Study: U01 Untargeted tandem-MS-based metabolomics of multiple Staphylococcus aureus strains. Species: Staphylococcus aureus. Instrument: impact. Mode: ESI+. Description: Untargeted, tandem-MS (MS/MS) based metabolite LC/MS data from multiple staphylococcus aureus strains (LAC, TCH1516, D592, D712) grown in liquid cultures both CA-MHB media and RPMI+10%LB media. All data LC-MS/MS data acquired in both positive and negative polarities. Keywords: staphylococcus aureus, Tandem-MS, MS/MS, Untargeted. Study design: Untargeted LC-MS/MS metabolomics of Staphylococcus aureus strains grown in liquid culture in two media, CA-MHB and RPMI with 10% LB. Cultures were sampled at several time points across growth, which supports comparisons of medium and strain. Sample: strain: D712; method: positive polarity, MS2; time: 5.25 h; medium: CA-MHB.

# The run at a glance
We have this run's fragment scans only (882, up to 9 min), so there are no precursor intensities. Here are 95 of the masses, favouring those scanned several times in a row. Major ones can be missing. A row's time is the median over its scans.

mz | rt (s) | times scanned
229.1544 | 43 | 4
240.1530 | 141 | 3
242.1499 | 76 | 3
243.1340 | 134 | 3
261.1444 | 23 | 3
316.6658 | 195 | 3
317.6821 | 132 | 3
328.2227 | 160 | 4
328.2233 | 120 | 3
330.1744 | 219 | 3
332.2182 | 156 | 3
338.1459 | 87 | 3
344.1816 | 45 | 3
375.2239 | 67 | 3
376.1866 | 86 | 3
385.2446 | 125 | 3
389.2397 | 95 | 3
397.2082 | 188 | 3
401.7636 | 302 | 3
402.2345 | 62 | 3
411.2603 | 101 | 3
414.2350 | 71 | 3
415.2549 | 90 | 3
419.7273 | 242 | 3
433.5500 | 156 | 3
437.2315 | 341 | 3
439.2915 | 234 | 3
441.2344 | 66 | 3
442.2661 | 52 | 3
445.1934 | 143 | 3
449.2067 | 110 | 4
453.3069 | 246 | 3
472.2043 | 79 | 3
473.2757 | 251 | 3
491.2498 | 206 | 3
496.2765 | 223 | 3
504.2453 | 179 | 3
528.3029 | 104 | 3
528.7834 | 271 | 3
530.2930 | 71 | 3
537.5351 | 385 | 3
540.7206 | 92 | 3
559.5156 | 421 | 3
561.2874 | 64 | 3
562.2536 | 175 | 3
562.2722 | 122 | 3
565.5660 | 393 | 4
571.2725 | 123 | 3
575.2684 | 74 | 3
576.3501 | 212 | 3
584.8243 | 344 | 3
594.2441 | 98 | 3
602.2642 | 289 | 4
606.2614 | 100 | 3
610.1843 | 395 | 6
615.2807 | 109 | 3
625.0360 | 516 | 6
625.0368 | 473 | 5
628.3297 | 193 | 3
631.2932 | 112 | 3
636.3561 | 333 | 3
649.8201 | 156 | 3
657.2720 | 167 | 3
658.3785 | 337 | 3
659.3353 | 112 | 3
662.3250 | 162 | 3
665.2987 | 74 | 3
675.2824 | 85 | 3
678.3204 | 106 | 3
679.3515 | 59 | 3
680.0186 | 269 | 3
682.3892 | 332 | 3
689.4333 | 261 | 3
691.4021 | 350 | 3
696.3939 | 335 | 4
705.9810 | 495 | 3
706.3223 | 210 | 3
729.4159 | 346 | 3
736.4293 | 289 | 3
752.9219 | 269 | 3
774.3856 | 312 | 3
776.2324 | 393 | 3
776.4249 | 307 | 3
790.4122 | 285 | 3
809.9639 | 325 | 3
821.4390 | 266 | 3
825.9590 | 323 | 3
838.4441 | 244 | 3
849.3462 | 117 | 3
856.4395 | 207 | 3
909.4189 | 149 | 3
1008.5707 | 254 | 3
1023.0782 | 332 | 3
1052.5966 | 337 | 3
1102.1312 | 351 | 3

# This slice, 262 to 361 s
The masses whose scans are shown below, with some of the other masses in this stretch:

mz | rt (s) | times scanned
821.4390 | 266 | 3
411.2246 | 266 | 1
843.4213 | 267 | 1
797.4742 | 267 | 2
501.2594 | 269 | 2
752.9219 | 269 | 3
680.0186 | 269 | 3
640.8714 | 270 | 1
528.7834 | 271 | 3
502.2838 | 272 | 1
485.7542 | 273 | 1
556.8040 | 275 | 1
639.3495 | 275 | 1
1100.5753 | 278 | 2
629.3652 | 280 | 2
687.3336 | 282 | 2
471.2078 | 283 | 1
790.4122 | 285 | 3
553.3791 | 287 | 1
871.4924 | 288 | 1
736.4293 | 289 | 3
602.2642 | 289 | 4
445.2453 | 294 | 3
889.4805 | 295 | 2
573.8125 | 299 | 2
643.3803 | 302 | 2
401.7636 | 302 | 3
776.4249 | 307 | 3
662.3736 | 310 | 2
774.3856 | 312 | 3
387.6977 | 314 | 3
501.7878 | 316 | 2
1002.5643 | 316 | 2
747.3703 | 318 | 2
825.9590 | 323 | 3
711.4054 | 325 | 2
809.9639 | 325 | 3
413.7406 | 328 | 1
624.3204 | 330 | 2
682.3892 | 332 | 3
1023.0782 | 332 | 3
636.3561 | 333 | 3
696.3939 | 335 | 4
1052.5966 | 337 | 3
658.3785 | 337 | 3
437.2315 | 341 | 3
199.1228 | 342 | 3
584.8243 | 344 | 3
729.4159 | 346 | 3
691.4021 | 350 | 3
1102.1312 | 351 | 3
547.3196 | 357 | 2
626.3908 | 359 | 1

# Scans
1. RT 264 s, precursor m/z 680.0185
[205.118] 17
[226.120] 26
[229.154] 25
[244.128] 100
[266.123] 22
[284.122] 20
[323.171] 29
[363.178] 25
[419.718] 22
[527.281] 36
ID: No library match. No confident formula.

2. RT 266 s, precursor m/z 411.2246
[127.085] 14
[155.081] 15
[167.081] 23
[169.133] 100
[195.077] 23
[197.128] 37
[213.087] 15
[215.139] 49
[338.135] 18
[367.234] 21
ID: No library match. No confident formula. Mass differences fit CO2 to 367.234.

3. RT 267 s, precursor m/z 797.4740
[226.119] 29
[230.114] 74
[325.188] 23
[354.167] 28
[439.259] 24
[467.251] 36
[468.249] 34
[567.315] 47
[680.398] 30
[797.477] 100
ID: Best ion formula, uncertain: C37H65N8O11+. (p = 0.62)

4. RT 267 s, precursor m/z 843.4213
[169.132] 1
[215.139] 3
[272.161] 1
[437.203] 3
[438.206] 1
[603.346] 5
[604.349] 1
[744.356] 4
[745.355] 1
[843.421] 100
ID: Ion C38H60N8NaO12+, likely [M+Na]+ of C38H60N8O12; structure open. This ion alone may not settle the call. (p = 0.87)

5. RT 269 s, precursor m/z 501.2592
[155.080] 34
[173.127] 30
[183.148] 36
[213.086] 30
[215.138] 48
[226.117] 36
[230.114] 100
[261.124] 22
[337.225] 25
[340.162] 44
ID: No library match. Formula candidates: C27H37N2O7+ 0.11.

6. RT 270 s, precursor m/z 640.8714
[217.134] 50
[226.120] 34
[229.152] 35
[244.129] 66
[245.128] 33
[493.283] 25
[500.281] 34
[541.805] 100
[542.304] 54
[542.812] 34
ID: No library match. No confident formula.

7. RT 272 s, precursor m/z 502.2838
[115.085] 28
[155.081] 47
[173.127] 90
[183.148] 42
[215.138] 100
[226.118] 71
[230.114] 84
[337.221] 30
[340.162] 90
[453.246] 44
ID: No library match. No confident formula. Small ions: 115.085 C5H11N2O+.

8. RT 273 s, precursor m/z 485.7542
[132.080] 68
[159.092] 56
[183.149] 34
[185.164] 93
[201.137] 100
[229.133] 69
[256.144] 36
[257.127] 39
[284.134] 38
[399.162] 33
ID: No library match. No confident formula. Small ions: 132.080 C9H10N+.

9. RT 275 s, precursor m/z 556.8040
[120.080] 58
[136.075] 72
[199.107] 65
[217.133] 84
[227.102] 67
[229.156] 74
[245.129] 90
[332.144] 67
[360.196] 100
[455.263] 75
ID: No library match. No confident formula. Small ions: 120.080 C8H10N+. Possible markers: 120.080 (phenylalanine immonium).

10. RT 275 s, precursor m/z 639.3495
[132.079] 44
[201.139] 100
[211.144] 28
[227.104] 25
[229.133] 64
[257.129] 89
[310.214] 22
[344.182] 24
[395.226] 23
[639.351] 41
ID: Ion C33H47N6O7+, likely [M+H]+ of C33H46N6O7; structure open. (p = 0.78).
Fragment ions:
- 132.079 C9H10N+
- 201.139 C13H17N2+
- 211.144 C11H19N2O2+
- 229.133 C14H17N2O+
- 639.351 C33H47N6O7+ precursor

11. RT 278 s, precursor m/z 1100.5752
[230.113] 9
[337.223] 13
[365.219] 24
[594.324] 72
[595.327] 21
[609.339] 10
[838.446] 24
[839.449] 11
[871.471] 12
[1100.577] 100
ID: Composition C55H78N11O13+; not identified further. (p = 0.98)

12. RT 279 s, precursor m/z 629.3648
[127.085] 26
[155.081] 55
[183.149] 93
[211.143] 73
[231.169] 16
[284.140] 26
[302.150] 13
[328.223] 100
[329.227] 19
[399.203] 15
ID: Tentatively CCC(C)C(NC(=O)C1CCCN1C(=O)C(Cc1ccccc1)NC(=O)C1CCCN1C(=O)CN)C(=O)NC(C(=O)O)C(C)C or a related isomer (C32H48N6O7, [M+H]+). (p = 0.52).
Fragment ions:
- 127.085 C6H11N2O+
- 155.081 C7H11N2O2+
- 183.149 C10H19N2O+
- 211.143 C11H19N2O2+
- 231.169 C11H23N2O3+
- 399.203 C21H27N4O4+
Candidates for C32H48N6O7 [M+H]+, with the chance of each:
- CCC(C)C(NC(=O)C1CCCN1C(=O)C(Cc1ccccc1)NC(=O)C1CCCN1C(=O)CN)C(=O)NC(C(=O)O)C(C)C, p=0.42
- CC(C)CC(NC(=O)C1CCCN1C(=O)C(Cc1ccccc1)NC(=O)C1CCCN1C(=O)CN)C(=O)NC(C(=O)O)C(C)C (in silico), p=0.07
- none of these, p=0.51

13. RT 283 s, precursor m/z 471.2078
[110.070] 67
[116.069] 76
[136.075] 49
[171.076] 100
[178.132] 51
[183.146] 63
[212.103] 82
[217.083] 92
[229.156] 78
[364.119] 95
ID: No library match. No confident formula. Small ions: 116.069 C5H10NO2+.

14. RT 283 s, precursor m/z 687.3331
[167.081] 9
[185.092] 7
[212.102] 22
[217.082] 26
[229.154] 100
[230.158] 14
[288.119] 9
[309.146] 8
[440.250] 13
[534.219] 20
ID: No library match. No confident formula.

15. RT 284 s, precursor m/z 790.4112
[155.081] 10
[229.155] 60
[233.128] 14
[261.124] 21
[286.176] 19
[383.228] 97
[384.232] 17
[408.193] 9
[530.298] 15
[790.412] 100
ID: Likely CCC(C)C(NC(=O)C1CCCN1C(=O)CNC(=O)C1CCCN1C(=O)C(Cc1ccccc1)NC(=O)C1CCCN1C(=O)C(N)Cc1ccc(O)cc1)C(=O)O or a close isomer (C41H55N7O9, [M+H]+). (p = 0.71).
Fragment ions:
- 155.081 C7H11N2O2+
- 229.155 C11H21N2O3+
- 233.128 C13H17N2O2+
- 261.124 C14H17N2O3+
- 790.412 C41H56N7O9+ precursor

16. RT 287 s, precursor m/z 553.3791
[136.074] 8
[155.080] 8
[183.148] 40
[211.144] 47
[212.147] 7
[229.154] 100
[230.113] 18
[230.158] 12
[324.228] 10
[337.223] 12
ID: Ion C28H50N5O6+, likely [M+H]+ of C28H49N5O6; structure open. The selected precursor is its M+1 isotope peak. (p = 0.84)

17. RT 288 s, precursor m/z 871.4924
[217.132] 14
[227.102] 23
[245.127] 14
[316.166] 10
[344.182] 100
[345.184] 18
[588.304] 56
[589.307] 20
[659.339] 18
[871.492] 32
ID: Ion C43H67N8O11+, likely [M+H]+ of C43H66N8O11; structure open. (p = 0.76).
Fragment ions:
- 217.132 C13H17N2O+
- 871.492 C43H67N8O11+ precursor

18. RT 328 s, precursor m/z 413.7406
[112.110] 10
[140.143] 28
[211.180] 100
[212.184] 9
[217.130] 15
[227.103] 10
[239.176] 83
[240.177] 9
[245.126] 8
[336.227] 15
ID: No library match. No confident formula. Small ions: 140.143 C9H18N+.

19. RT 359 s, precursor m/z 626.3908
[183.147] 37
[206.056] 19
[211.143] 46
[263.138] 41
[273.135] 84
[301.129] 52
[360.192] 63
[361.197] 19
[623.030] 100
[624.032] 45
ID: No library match. No confident formula.

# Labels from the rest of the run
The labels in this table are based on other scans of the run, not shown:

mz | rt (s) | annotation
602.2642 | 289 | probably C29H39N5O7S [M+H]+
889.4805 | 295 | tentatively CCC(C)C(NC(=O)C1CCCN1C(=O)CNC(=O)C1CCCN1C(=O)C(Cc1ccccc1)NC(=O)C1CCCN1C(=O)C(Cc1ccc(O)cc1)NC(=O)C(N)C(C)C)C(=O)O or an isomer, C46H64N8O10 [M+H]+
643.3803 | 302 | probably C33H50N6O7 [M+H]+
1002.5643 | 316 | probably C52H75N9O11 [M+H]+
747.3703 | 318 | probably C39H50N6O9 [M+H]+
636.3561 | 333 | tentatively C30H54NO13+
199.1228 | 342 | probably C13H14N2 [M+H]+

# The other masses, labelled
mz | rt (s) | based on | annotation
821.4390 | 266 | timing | probably [M+H]+ of the molecule that gives 843.4213 (C38H60N8O12)
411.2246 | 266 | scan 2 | no label
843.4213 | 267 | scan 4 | probably C38H60N8O12 [M+Na]+
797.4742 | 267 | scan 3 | tentatively C37H65N8O11+
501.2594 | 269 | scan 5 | no label
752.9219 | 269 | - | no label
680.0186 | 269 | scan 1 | no label
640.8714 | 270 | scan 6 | no label
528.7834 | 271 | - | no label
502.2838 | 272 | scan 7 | no label
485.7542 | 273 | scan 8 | no label
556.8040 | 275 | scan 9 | no label
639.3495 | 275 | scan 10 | probably C33H46N6O7 [M+H]+
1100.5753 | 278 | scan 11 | C55H78N11O13+
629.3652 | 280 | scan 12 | tentatively CCC(C)C(NC(=O)C1CCCN1C(=O)C(Cc1ccccc1)NC(=O)C1CCCN1C(=O)CN)C(=O)NC(C(=O)O)C(C)C or an isomer, C32H48N6O7 [M+H]+
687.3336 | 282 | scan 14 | no label
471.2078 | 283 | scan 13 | no label
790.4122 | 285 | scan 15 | likely CCC(C)C(NC(=O)C1CCCN1C(=O)CNC(=O)C1CCCN1C(=O)C(Cc1ccccc1)NC(=O)C1CCCN1C(=O)C(N)Cc1ccc(O)cc1)C(=O)O or an isomer, C41H55N7O9 [M+H]+
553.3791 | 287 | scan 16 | perhaps an isotope peak of C28H50N5O6+
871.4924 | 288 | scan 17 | probably C43H66N8O11 [M+H]+
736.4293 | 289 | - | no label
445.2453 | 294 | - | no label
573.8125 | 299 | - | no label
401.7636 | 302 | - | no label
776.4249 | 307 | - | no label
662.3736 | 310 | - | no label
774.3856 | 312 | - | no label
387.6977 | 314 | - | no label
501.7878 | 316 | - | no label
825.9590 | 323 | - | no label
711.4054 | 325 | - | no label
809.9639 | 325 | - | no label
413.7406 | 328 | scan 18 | no label
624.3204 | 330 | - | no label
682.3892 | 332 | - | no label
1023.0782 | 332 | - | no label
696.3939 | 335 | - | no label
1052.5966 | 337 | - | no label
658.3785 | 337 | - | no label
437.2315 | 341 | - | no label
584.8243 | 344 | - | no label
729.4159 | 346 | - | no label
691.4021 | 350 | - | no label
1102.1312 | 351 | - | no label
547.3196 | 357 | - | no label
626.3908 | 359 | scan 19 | no label

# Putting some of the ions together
- At 267 s, 2 masses probably come from one molecule, C38H60N8O12: 843.4213 [M+Na]+ and 821.4390 [M+H]+.